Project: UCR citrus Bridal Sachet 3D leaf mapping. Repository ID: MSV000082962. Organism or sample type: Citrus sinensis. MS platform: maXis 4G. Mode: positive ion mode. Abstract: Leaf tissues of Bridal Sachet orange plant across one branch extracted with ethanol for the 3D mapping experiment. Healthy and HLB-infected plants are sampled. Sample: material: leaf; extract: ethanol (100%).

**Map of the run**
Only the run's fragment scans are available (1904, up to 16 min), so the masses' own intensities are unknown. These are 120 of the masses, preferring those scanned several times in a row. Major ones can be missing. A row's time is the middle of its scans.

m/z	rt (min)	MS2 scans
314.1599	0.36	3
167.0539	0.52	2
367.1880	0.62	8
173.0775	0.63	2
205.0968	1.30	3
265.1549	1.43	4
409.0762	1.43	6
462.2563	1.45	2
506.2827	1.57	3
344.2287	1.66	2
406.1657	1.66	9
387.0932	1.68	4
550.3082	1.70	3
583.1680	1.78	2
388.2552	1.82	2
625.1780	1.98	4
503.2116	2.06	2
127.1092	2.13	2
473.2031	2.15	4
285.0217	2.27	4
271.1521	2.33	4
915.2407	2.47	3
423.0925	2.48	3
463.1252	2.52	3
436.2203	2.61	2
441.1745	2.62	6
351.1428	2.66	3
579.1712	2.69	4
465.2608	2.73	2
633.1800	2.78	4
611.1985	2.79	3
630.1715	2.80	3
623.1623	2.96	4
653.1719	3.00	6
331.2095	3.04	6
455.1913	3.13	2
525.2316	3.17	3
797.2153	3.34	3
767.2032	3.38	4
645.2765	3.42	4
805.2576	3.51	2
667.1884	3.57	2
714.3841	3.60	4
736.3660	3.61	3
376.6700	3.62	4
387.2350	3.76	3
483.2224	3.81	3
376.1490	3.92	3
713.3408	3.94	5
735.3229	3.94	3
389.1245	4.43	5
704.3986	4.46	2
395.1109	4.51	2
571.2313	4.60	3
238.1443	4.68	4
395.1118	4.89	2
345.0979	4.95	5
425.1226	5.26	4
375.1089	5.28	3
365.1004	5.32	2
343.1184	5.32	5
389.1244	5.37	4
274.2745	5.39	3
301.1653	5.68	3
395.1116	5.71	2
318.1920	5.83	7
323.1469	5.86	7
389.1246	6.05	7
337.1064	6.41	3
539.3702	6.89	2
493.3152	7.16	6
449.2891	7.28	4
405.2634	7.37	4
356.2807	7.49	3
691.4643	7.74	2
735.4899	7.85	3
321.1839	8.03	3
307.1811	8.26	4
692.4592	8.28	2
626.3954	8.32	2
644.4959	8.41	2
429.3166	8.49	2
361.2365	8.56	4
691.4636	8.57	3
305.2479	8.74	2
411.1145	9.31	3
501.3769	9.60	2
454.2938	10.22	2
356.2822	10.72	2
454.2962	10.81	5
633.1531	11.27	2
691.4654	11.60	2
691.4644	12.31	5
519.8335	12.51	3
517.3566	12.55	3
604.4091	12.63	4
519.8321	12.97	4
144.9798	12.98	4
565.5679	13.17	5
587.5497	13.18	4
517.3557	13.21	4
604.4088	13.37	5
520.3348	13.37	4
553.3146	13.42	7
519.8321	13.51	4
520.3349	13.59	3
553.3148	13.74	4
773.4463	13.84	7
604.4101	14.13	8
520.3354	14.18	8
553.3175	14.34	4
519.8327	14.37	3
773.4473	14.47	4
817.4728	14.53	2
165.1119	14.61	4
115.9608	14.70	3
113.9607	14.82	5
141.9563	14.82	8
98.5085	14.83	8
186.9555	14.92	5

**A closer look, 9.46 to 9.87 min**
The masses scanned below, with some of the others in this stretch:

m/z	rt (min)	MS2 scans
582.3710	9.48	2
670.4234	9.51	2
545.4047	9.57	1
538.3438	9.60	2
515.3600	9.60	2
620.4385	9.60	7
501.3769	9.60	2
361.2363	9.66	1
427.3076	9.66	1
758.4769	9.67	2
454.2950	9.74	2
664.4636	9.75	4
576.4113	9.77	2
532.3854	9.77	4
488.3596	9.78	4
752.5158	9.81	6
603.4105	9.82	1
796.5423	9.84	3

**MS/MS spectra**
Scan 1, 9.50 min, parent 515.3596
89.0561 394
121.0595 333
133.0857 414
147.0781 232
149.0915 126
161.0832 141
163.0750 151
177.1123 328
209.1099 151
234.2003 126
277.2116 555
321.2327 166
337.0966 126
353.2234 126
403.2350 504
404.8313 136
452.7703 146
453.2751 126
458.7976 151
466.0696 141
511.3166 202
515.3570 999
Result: Best ion formula, uncertain: C28H51O8+. This scan alone may not settle the call. Some main peaks are unassigned, so the spectrum may be mixed.

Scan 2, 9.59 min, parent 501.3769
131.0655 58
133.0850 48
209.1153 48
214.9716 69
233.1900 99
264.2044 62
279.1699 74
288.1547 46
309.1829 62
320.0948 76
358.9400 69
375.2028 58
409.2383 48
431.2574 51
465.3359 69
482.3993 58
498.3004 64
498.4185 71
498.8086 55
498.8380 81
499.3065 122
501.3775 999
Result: Best ion formula, uncertain: C26H54NaO7+. This ion alone may not settle the call.

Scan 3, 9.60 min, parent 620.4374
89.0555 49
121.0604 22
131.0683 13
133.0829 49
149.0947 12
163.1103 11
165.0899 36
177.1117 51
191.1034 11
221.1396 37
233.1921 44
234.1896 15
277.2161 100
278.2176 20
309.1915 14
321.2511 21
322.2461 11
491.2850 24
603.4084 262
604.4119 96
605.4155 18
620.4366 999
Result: Tentatively Igepal CA, CC(C)(C)CC(C)(C)c1ccc(OCCOCCOCCOCCOCCOCCOCCOCCOCCO)cc1 (C32H58O10, [M+NH4]+). Likely class: Benzene and substituted derivatives.
Peak assignments: 131.0683 = C6H11O3+ | 149.0947 = C10H13O+ | 163.1103 = C11H15O+ | 165.0899 = C10H13O2+ | 177.1117 = C8H17O4+ | 277.2161 = C18H29O2+ | 309.1915 = C14H29O7+ | 491.2850 = C24H43O10+ | 603.4084 = C32H59O10+ | 620.4366 = C32H62NO10+ precursor
Possible structures for C32H58O10 [M+NH4]+ (probability): Igepal CA, CC(C)(C)CC(C)(C)c1ccc(OCCOCCOCCOCCOCCOCCOCCOCCOCCO)cc1 57% | CCCCCCCCc1ccc(OCCOCCOCCOCCOCCOCCOCCOCCOCCO)cc1 13% | not listed 30%

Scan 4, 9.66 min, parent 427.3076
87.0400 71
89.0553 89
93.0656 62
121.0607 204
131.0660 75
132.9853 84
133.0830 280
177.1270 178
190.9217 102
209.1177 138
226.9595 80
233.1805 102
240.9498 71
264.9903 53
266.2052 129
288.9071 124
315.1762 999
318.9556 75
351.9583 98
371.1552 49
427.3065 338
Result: Best ion formula, uncertain: C24H43O6+. This ion alone may not settle the call.
Peak assignments: 177.1270 = C12H17O+ | 209.1177 = C12H17O3+ | 315.1762 = C16H27O6+ | 427.3065 = C24H43O6+ precursor

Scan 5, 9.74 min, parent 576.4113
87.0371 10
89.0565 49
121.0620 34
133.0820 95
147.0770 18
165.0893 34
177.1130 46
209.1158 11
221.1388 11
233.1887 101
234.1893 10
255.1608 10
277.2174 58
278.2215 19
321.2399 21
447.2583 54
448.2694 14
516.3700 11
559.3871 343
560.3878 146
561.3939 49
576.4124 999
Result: Likely Anapoe-X-114, CC(C)(C)CC(C)(C)c1ccc(OCCOCCOCCOCCOCCOCCOCCOCCO)cc1 (C30H54O9, [M+NH4]+). Likely class: Benzene and substituted derivatives.
Peak assignments: 165.0893 = C10H13O2+ | 177.1130 = C8H17O4+ from *CCOCCOCCOCCO | 233.1887 = C16H25O+ from *CCOc1ccc(C(C)(C)CC(C)(C)C)cc1 | 277.2174 = C18H29O2+ from *CCOCCOc1ccc(C(C)(C)CC(C)(C)C)cc1 | 447.2583 = C22H39O9+ from *c1ccc(OCCOCCOCCOCCOCCOCCOCCOCCO)cc1 | 559.3871 = C30H55O9+ | 576.4124 = C30H58NO9+ precursor
Possible structures for C30H54O9 [M+NH4]+ (probability): Anapoe-X-114, CC(C)(C)CC(C)(C)c1ccc(OCCOCCOCCOCCOCCOCCOCCOCCO)cc1 74% | CCCCCCCCc1ccc(OCCOCCOCCOCCOCCOCCOCCOCCO)cc1 4% | not listed 22%

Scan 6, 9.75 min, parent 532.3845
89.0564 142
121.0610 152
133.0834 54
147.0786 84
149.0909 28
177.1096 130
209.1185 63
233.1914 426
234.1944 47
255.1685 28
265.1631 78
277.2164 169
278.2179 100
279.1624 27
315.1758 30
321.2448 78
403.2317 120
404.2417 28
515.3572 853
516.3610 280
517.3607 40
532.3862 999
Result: Likely CC(C)(C)CC(C)(C)c1ccc(OCCOCCOCCOCCOCCOCCOCCO)cc1 (C28H50O8, [M+NH4]+).

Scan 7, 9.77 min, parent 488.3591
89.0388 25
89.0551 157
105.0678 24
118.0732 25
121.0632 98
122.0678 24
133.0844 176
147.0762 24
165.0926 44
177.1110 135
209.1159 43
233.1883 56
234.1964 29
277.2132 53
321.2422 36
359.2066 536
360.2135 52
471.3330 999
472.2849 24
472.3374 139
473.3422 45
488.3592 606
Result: Likely CC(C)(C)CC(C)(C)c1ccc(OCCOCCOCCOCCOCCOCCO)cc1 (C26H46O7, [M+NH4]+). Likely class: Benzene and substituted derivatives.
Peak assignments: 121.0632 = C8H9O+ | 209.1159 = C12H17O3+ | 233.1883 = C16H25O+ from *CCOc1ccc(C(C)(C)CC(C)(C)C)cc1 | 359.2066 = C18H31O7+ from *c1ccc(OCCOCCOCCOCCOCCOCCO)cc1 | 471.3330 = C26H47O7+ | 488.3592 = C26H50NO7+ precursor
Possible structures for C26H46O7 [M+NH4]+ (probability): CC(C)(C)CC(C)(C)c1ccc(OCCOCCOCCOCCOCCOCCO)cc1 75% | not listed 25%

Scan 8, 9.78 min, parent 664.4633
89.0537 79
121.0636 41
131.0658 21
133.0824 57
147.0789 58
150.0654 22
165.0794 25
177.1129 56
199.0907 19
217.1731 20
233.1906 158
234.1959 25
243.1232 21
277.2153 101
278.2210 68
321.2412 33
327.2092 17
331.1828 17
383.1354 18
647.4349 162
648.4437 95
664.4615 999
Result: Tentatively Oxtoxynol-10, CC(C)(C)CC(C)(C)c1ccc(OCCOCCOCCOCCOCCOCCOCCOCCOCCOCCO)cc1 (C34H62O11, [M+NH4]+). Likely class: Benzene and substituted derivatives.
Peak assignments: 121.0636 = C8H9O+ | 147.0789 = C10H11O+ | 177.1129 = C8H17O4+ | 233.1906 = C16H25O+ | 243.1232 = C12H19O5+ | 277.2153 = C18H29O2+ | 321.2412 = C20H33O3+ | 327.2092 = C25H27+ | 647.4349 = C34H63O11+ | 664.4615 = C34H66NO11+ precursor
Possible structures for C34H62O11 [M+NH4]+ (probability): Oxtoxynol-10, CC(C)(C)CC(C)(C)c1ccc(OCCOCCOCCOCCOCCOCCOCCOCCOCCOCCO)cc1 56% | CCCCCCCCc1ccc(OCCOCCOCCOCCOCCOCCOCCOCCOCCOCCO)cc1 10% | CCCCCC(C)(C)c1ccc(OCCOCCOCCOCCOCCOCCOCCOCCOCCOCCO)cc1 4% | not listed 30%

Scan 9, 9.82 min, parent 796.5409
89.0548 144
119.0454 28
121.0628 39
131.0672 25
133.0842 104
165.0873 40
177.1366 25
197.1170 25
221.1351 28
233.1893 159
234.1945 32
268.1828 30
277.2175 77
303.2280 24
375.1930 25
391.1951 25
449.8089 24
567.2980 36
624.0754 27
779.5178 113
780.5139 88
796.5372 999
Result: Best ion formula, uncertain: C40H78NO14+.
Peak assignments: 197.1170 = C11H17O3+ | 233.1893 = C16H25O+ | 277.2175 = C18H29O2+ | 303.2280 = C20H31O2+ | 375.1930 = C25H27O3+ | 391.1951 = C18H31O9+ | 567.2980 = C26H47O13+ | 779.5178 = C40H75O14+ | 780.5139 = C39H74NO14+ | 796.5372 = C40H78NO14+ precursor
Possible structures for C40H74O14 [M+NH4]+ (probability): Triton X-100.13, CC(C)(C)CC(C)(C)c1ccc(OCCOCCOCCOCCOCCOCCOCCOCCOCCOCCOCCOCCOCCO)cc1 10% | CCCCCCCCc1ccc(OCCOCCOCCOCCOCCOCCOCCOCCOCCOCCOCCOCCOCCO)cc1 9% | not listed 81%

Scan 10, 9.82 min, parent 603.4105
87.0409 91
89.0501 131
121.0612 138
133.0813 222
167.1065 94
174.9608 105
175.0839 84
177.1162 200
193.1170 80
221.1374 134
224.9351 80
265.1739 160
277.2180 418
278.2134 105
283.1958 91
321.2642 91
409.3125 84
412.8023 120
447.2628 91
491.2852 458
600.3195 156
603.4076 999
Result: Best ion formula, uncertain: C32H59O10+. This scan alone may not settle the call.

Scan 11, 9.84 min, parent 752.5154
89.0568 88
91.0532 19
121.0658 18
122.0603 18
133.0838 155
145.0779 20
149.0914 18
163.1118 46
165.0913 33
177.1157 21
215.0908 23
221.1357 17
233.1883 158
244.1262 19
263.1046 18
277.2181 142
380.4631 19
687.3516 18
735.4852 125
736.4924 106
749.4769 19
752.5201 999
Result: Best ion formula, uncertain: C38H74NO13+.
Peak assignments: 91.0532 = C7H7+ | 121.0658 = C8H9O+ | 163.1118 = C11H15O+ | 165.0913 = C10H13O2+ | 215.0908 = C10H15O5+ | 221.1357 = C10H21O5+ | 233.1883 = C16H25O+ | 263.1046 = C18H15O2+ | 735.4852 = C38H71O13+ | 752.5201 = C38H74NO13+ precursor
Possible structures for C38H70O13 [M+NH4]+ (probability): CCCCCCCCc1ccc(OCCOCCOCCOCCOCCOCCOCCOCCOCCOCCOCCOCCO)cc1 15% | CC(C)(C)CC(C)(C)c1ccc(OCCOCCOCCOCCOCCOCCOCCOCCOCCOCCOCCOCCO)cc1 8% | not listed 77%

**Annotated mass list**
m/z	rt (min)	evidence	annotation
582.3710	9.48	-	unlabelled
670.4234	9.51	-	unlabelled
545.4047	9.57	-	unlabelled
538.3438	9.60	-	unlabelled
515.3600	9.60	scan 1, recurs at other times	tentatively C28H51O8+ (the spectrum may be mixed) (perhaps background, or a peak's tail)
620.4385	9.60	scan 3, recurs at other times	tentatively Igepal CA, C32H58O10 [M+NH4]+, usually a lab contaminant (perhaps background, or a peak's tail)
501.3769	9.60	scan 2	tentatively C26H54NaO7+
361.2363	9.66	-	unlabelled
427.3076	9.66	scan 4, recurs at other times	tentatively C24H43O6+ (perhaps background, or a peak's tail)
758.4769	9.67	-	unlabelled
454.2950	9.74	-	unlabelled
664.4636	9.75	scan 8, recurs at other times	tentatively Oxtoxynol-10, C34H62O11 [M+NH4]+, usually a lab contaminant (perhaps background, or a peak's tail)
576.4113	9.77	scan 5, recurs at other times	likely Anapoe-X-114, C30H54O9 [M+NH4]+, usually a lab contaminant (perhaps background, or a peak's tail)
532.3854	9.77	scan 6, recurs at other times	likely CC(C)(C)CC(C)(C)c1ccc(OCCOCCOCCOCCOCCOCCOCCO)cc1, C28H50O8 [M+NH4]+, usually a lab contaminant (perhaps background, or a peak's tail)
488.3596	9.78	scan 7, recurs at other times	likely CC(C)(C)CC(C)(C)c1ccc(OCCOCCOCCOCCOCCOCCO)cc1, C26H46O7 [M+NH4]+, usually a lab contaminant (perhaps background, or a peak's tail)
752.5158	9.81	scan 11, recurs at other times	tentatively C38H74NO13+ (perhaps background, or a peak's tail)
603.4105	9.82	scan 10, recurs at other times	tentatively C32H59O10+ (perhaps background, or a peak's tail)
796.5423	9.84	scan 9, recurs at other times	tentatively C40H78NO14+ (perhaps background, or a peak's tail)